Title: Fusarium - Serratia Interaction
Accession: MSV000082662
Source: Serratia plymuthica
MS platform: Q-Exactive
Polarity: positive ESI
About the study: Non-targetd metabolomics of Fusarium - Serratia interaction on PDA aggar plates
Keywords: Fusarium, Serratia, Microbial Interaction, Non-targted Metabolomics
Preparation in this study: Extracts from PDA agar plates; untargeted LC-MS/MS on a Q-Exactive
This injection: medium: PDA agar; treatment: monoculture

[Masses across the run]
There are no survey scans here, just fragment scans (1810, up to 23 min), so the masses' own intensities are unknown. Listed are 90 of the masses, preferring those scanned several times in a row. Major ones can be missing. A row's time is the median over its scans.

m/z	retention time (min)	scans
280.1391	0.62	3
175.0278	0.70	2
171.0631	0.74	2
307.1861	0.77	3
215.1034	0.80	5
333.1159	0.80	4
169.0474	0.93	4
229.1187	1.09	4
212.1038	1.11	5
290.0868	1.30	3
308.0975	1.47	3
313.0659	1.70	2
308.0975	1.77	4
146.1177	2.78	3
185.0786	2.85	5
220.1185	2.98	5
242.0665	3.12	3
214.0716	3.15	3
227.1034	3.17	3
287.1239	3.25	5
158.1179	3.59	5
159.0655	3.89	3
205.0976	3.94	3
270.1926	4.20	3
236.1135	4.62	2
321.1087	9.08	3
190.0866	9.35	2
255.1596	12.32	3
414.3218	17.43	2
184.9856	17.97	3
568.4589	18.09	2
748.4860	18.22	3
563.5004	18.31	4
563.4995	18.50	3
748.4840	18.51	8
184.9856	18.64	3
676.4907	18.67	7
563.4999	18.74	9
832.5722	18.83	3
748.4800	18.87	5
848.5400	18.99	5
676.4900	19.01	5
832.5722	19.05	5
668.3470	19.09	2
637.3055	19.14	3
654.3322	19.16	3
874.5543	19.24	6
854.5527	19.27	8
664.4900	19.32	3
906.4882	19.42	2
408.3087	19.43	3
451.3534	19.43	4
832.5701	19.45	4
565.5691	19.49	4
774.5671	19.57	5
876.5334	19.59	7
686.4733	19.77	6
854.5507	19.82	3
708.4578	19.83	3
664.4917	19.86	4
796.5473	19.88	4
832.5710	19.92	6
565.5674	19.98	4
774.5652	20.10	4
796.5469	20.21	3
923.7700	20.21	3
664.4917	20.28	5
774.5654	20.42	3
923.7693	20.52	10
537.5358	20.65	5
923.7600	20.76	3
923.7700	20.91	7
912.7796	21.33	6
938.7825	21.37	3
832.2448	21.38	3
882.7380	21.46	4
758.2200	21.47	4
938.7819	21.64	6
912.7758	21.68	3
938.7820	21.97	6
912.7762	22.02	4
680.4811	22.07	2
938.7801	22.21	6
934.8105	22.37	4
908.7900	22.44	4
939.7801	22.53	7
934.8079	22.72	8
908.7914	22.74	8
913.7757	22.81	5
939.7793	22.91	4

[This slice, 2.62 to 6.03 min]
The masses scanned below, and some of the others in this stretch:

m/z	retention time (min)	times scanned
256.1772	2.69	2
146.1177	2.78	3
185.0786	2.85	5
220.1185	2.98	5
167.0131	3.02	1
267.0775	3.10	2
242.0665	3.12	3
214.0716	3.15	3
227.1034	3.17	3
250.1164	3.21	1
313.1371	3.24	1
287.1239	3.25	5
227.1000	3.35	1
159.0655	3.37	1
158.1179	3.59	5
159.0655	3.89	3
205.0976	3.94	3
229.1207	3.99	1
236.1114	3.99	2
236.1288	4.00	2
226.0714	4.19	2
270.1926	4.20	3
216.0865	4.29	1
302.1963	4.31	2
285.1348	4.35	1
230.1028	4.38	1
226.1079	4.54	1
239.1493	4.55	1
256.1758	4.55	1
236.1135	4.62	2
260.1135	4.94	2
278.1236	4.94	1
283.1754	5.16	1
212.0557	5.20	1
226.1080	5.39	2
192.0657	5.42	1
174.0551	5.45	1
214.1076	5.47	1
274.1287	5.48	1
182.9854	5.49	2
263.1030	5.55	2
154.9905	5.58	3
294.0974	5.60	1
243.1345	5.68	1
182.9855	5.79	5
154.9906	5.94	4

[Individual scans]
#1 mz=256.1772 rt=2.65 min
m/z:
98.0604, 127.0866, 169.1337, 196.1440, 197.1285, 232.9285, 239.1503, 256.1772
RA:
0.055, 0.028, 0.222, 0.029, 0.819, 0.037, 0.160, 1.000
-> Ion C11H22N5O2+, likely [M+H]+ of C11H21N5O2; structure open. Confidence 0.99.
Structure candidates for C11H21N5O2 [M+H]+, most likely first:
0.15 CC(C)C1NC(=O)C(CCCNC(=N)N)NC1=O (in silico)
0.03 CC1CC(C(N)=O)NC(=O)C1CCCN=C(N)N
0.03 CC1CC(NC(=O)CCCCN=C(N)N)C(=O)N1
0.79 not listed
Peak formulas, by exact mass:
98.0604 C5H8NO+
169.1337 C9H17N2O+ loss of C2H5N3O
197.1285 C10H17N2O2+ loss of CH5N3
239.1503 C11H19N4O2+ loss of NH3
256.1772 C11H22N5O2+ precursor

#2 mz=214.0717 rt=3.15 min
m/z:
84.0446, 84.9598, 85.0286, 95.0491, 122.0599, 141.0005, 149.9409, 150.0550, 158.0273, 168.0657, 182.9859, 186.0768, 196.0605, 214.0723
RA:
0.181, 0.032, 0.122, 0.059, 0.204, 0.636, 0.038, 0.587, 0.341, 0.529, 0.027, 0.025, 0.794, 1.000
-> Composition C9H12NO5+; not identified further. Confidence 0.99. Class: Carboxylic acids and derivatives.
Structure candidates for C9H11NO5 [M+H]+, most likely first:
0.23 2-(furan-2-ylamino)pentanedioic acid, O=C(O)CCC(Nc1ccco1)C(=O)O
0.04 2-(but-2-ynoylamino)pentanedioic acid, CC#CC(=O)NC(CCC(=O)O)C(=O)O
0.73 not listed
Peak formulas, by exact mass:
84.0446 C4H6NO+
85.0286 C4H5O2+
95.0491 C6H7O+
122.0599 C7H8NO+ loss of C2H4O4
150.0550 C8H8NO2+ loss of CH2O2 + H2O
168.0657 C8H10NO3+ loss of CH2O2
196.0605 C9H10NO4+ loss of H2O
214.0723 C9H12NO5+ precursor

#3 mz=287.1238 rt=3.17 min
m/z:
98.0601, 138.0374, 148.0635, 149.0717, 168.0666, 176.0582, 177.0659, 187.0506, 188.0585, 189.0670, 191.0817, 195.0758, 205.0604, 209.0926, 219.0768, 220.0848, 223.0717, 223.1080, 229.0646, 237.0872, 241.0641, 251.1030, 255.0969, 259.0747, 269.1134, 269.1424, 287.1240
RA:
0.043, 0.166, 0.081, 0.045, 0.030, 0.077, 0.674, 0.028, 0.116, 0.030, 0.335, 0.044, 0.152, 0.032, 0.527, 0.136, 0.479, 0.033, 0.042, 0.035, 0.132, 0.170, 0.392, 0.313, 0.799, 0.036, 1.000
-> Ion C12H19N2O6+, likely [M+H]+ of C12H18N2O6; structure open. Confidence 0.98.
Peak formulas, by exact mass:
98.0601 C5H8NO+
148.0635 C8H8N2O+•
149.0717 C8H9N2O+
177.0659 C9H9N2O2+
188.0585 C10H8N2O2+•
191.0817 C10H11N2O2+
195.0758 C9H11N2O3+ loss of C3H8O3
205.0604 C10H9N2O3+
209.0926 C10H13N2O3+ loss of C2H6O3
219.0768 C11H11N2O3+
220.0848 C11H12N2O3+•
223.0717 C10H11N2O4+
223.1080 C11H15N2O3+ loss of CH2O2 + H2O
237.0872 C11H13N2O4+
251.1030 C12H15N2O4+ loss of 2 H2O
255.0969 C11H15N2O5+ loss of CH4O
269.1134 C12H17N2O5+ loss of H2O
287.1240 C12H19N2O6+ precursor

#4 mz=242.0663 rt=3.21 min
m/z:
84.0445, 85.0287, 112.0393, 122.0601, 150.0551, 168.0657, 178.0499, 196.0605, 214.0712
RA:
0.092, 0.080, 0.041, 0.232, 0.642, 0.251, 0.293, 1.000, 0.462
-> Composition C10H12NO6+; not identified further. Confidence 1.00.
Structure candidates, most likely first:
0.16 O=C(O)CCC(C(=O)O)N1C(=O)CCC1C(=O)O as [M+H-H2O]+ (in silico)
0.05 2-(4-carboxy-2-oxopyrrolidin-1-yl)pentanedioic acid, O=C(O)CCC(C(=O)O)N1CC(C(=O)O)CC1=O as [M+H-H2O]+
0.04 2-(3-methyl-2,5-dioxopyrrol-1-yl)pentanedioic acid, CC1=CC(=O)N(C(CCC(=O)O)C(=O)O)C1=O as [M+H]+
0.75 not listed
Peak formulas, by exact mass:
84.0445 C4H6NO+
85.0287 C4H5O2+
112.0393 C5H6NO2+
122.0601 C7H8NO+
150.0551 C8H8NO2+ loss of C2H4O4
168.0657 C8H10NO3+ loss of C2H2O3
178.0499 C9H8NO3+ loss of CH2O2 + H2O
196.0605 C9H10NO4+ loss of CH2O2
214.0712 C9H12NO5+ loss of CO

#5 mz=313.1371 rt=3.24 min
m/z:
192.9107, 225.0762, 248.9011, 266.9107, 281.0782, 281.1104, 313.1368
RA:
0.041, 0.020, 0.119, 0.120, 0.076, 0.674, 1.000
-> Ion C12H22N2NaO6+, likely [M+Na]+ of C12H22N2O6; structure open. This ion alone may not settle the call. Confidence 0.92.
Peak formulas, by exact mass:
281.1104 C11H18N2NaO5+ loss of CH4O
313.1368 C12H22N2NaO6+ precursor

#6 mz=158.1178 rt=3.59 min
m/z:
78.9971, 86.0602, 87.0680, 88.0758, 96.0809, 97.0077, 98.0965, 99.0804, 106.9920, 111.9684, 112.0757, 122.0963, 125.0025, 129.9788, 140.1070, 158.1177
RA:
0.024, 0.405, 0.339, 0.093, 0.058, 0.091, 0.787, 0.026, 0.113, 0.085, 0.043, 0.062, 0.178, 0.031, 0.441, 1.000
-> Ion C8H16NO2+, likely [M+H]+ of C8H15NO2; structure open. Confidence 0.86.
Peak formulas, by exact mass:
86.0602 C4H8NO+ loss of C4H8O
88.0758 C4H10NO+ loss of C4H6O
96.0809 C6H10N+ loss of C2H6O2
98.0965 C6H12N+ loss of C2H4O2
112.0757 C6H10NO+ loss of C2H6O
122.0963 C8H12N+ loss of 2 H2O
140.1070 C8H14NO+ loss of H2O
158.1177 C8H16NO2+ precursor

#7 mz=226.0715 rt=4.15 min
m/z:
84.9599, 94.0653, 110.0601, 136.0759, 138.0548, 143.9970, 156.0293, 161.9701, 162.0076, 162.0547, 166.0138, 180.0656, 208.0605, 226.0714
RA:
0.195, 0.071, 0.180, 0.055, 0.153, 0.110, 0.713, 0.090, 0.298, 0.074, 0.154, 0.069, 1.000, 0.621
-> Ion C10H12NO5+, likely [M+H]+ of C10H11NO5; structure open. Confidence 0.84.
Peak formulas, by exact mass:
94.0653 C6H8N+
110.0601 C6H8NO+
136.0759 C8H10NO+ loss of C2H2O4
138.0548 C7H8NO2+ loss of C3H4O3
156.0293 C6H6NO4+ loss of C4H6O
162.0547 C9H8NO2+ loss of CH2O2 + H2O
166.0138 C7H4NO4+ loss of C3H8O
180.0656 C9H10NO3+ loss of CH2O2
208.0605 C10H10NO4+ loss of H2O
226.0714 C10H12NO5+ precursor

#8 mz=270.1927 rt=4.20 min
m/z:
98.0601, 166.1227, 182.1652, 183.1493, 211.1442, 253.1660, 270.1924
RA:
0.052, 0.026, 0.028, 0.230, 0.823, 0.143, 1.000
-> Composition C12H24N5O2+; not identified further. Confidence 1.00.
Peak formulas, by exact mass:
98.0601 C5H8NO+
183.1493 C10H19N2O+ loss of C2H5N3O
211.1442 C11H19N2O2+ loss of CH5N3
253.1660 C12H21N4O2+ loss of NH3
270.1924 C12H24N5O2+ precursor

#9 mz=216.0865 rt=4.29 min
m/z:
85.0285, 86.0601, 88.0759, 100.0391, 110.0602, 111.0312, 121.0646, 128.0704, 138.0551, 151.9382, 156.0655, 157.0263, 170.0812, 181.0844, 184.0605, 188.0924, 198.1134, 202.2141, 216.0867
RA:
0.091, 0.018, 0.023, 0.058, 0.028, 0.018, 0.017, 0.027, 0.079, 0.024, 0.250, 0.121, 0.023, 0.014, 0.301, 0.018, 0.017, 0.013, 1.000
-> Composition C9H14NO5+; not identified further. Confidence 0.99.
Peak formulas, by exact mass:
85.0285 C4H5O2+
86.0601 C4H8NO+
88.0759 C4H10NO+
100.0391 C4H6NO2+
110.0602 C6H8NO+
121.0646 C8H9O+ loss of CH5NO4
128.0704 C6H10NO2+ loss of C3H4O3
138.0551 C7H8NO2+ loss of C2H6O3
156.0655 C7H10NO3+ loss of C2H4O2
170.0812 C8H12NO3+ loss of CH2O2
184.0605 C8H10NO4+ loss of CH4O
188.0924 C8H14NO4+ loss of CO
216.0867 C9H14NO5+ precursor

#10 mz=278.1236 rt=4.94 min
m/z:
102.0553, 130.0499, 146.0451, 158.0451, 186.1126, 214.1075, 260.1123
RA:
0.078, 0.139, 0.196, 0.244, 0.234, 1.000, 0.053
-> Ion C11H20NO7+, likely [M+H]+ of C11H19NO7; structure open. Confidence 1.00.
Structure candidates for C11H19NO7 [M+H]+, most likely first:
0.13 CC(C)CC(NC(C(=O)O)C(O)CC(=O)O)C(=O)O (in silico)
0.06 CC(C)CC(NC(CC(O)C(=O)O)C(=O)O)C(=O)O (in silico)
0.81 not listed
Peak formulas, by exact mass:
102.0553 C4H8NO2+
130.0499 C5H8NO3+
146.0451 C5H8NO4+
158.0451 C6H8NO4+
186.1126 C9H16NO3+ loss of C2H4O4
214.1075 C10H16NO4+ loss of CH2O2 + H2O
260.1123 C11H18NO6+ loss of H2O

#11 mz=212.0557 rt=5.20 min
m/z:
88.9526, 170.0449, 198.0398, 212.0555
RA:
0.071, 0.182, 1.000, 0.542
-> Ion C9H10NO5+, likely [M+H]+ of C9H9NO5; structure open. Confidence 0.99. Class: Pyridines and derivatives.
Structure candidates for C9H9NO5 [M+H]+, most likely first:
0.48 dimethyl 3-hydroxypyridine-2,6-dicarboxylate, COC(=O)c1ccc(O)c(C(=O)OC)n1
0.12 dimethyl 4-oxo-1H-pyridine-2,6-dicarboxylate, COC(=O)c1cc(=O)cc(C(=O)OC)[nH]1
0.06 2-[(6-methoxycarbonyl-3-pyridinyl)oxy]acetic acid, COC(=O)c1ccc(OCC(=O)O)cn1
0.04 dimethyl 3-hydroxypyridine-2,5-dicarboxylate, COC(=O)c1cnc(C(=O)OC)c(O)c1
0.04 4-methoxy-6-methoxycarbonylpyridine-2-carboxylic acid, COC(=O)c1cc(OC)cc(C(=O)O)n1
0.26 not listed
Peak formulas, by exact mass:
170.0449 C7H8NO4+ loss of C2H2O
198.0398 C8H8NO5+ loss of CH2
212.0555 C9H10NO5+ precursor

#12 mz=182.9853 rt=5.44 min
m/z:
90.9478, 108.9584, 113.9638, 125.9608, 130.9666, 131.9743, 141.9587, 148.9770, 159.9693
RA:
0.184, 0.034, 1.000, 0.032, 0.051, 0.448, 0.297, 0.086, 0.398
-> Probably not a sample metabolite as such: iron adduct ion, FeC5H7N2O2+. Confidence 0.91.

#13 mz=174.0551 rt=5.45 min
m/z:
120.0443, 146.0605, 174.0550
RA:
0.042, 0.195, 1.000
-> Ion C10H8NO2+, likely [M+H]+ of C10H7NO2; structure open. This scan alone may not settle the call. Confidence 0.85.
Structure candidates for C10H7NO2 [M+H]+, most likely first:
0.06 1-methylisoquinoline-5,8-dione, Cc1nccc2c1C(=O)C=CC2=O
0.04 N-Phenylmaleimide, O=C1C=CC(=O)N1c1ccccc1
0.04 2-quinolinecarboxylic acid, O=C(O)c1ccc2ccccc2n1
0.86 not listed
Peak formulas, by exact mass:
120.0443 C7H6NO+ loss of C3H2O
146.0605 C9H8NO+ loss of CO
174.0550 C10H8NO2+ precursor

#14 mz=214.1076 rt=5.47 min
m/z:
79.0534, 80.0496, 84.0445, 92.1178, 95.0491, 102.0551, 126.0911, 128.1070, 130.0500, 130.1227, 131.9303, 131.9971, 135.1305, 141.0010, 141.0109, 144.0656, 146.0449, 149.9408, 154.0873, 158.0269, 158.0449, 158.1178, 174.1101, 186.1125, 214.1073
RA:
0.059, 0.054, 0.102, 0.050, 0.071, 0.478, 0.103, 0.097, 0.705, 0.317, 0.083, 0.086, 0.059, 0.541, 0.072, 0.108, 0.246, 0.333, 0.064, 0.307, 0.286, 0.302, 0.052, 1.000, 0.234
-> Ion C10H16NO4+, likely [M+H]+ of C10H15NO4; structure open. Confidence 0.86.
Peak formulas, by exact mass:
79.0534 C6H7+
80.0496 C5H6N+
84.0445 C4H6NO+
95.0491 C6H7O+
102.0551 C4H8NO2+
126.0911 C7H12NO+ loss of C3H4O3
128.1070 C7H14NO+ loss of C3H2O3
130.0500 C5H8NO3+ loss of C5H8O
130.1227 C7H16NO+ loss of C3O3
144.0656 C6H10NO3+ loss of C4H6O
146.0449 C5H8NO4+ loss of C5H8
154.0873 C8H12NO2+ loss of C2H4O2
158.0449 C6H8NO4+ loss of C4H8
158.1178 C8H16NO2+ loss of C2O2
186.1125 C9H16NO3+ loss of CO
214.1073 C10H16NO4+ precursor

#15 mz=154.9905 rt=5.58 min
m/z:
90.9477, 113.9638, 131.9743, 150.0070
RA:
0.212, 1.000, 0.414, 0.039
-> Reads as inorganic or metal-containing ion. Confidence 0.80.

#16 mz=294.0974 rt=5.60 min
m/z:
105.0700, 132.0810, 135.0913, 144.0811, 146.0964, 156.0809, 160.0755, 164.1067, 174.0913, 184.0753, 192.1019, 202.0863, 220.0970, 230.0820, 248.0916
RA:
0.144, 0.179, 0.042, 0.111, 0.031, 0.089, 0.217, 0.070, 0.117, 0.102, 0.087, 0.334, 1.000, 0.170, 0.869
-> Composition C14H16NO6+; not identified further. Confidence 1.00.
Peak formulas, by exact mass:
105.0700 C8H9+
132.0810 C9H10N+
144.0811 C10H10N+
156.0809 C11H10N+
160.0755 C10H10NO+
164.1067 C10H14NO+
174.0913 C11H12NO+
184.0753 C12H10NO+
192.1019 C11H14NO2+
202.0863 C12H12NO2+ loss of C2H4O4
220.0970 C12H14NO3+ loss of C2H2O3
230.0820 C13H12NO3+ loss of CH2O2 + H2O
248.0916 C13H14NO4+ loss of CH2O2

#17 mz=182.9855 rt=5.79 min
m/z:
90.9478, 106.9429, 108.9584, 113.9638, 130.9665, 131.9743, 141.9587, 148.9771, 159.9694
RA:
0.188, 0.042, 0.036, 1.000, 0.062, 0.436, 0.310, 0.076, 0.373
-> Reads as inorganic or metal-containing ion. Confidence 0.80.

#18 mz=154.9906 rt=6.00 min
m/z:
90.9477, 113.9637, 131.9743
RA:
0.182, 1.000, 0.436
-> Reads as inorganic or metal-containing ion. Confidence 0.80.

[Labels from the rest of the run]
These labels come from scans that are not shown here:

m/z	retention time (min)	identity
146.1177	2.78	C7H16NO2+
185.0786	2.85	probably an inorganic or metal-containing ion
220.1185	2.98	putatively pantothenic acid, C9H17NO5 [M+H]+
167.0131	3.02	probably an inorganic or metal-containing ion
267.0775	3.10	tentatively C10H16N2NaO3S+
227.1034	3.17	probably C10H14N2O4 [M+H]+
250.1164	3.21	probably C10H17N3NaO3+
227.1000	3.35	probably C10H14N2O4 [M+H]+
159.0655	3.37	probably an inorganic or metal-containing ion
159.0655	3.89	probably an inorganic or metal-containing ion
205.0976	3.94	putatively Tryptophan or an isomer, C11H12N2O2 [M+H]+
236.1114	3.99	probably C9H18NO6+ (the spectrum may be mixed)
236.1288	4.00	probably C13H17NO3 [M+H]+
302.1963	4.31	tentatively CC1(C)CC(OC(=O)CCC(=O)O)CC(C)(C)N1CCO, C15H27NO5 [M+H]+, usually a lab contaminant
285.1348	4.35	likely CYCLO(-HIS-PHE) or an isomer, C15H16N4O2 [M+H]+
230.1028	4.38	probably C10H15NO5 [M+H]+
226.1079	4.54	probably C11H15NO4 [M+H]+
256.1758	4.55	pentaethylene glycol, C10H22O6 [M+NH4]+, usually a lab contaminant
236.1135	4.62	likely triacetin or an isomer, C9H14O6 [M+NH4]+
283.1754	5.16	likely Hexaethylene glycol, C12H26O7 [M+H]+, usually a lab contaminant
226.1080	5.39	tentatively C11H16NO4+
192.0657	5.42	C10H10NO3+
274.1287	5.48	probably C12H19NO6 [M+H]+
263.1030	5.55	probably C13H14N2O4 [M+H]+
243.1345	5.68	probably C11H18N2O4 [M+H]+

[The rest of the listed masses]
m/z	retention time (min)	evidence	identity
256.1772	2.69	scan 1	probably C11H21N5O2 [M+H]+
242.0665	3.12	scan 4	C10H12NO6+
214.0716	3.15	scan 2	C9H12NO5+
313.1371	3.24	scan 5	probably C12H22N2O6 [M+Na]+
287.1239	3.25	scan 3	probably C12H18N2O6 [M+H]+
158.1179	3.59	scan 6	probably C8H15NO2 [M+H]+
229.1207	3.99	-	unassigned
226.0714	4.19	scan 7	probably C10H11NO5 [M+H]+
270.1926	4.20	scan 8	C12H24N5O2+
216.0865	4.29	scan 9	C9H14NO5+
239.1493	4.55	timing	probably [M+H]+ of the molecule that gives 256.1758 (pentaethylene glycol), usually a lab contaminant
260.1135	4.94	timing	probably [M+H-H2O]+ of the molecule that gives 278.1236 (C11H19NO7)
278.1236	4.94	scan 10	probably C11H19NO7 [M+H]+
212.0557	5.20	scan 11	probably C9H9NO5 [M+H]+
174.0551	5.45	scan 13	probably C10H7NO2 [M+H]+
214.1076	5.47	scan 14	probably C10H15NO4 [M+H]+
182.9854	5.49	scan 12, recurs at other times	probably an iron adduct ion (perhaps background, or a peak's tail)
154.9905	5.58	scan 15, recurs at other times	probably an inorganic or metal-containing ion (perhaps background, or a peak's tail)
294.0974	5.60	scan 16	C14H16NO6+
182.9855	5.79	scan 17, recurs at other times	probably an inorganic or metal-containing ion (perhaps background, or a peak's tail)
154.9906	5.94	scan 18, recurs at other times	probably an inorganic or metal-containing ion (perhaps background, or a peak's tail)

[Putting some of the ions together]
- At 4.55 min, 2 masses probably come from one molecule, pentaethylene glycol (C10H22O6), usually a lab contaminant: 256.1758 [M+NH4]+ and 239.1493 [M+H]+.
- At 4.94 min, 2 masses probably come from one molecule, C11H19NO7: 278.1236 [M+H]+ and 260.1135 [M+H-H2O]+.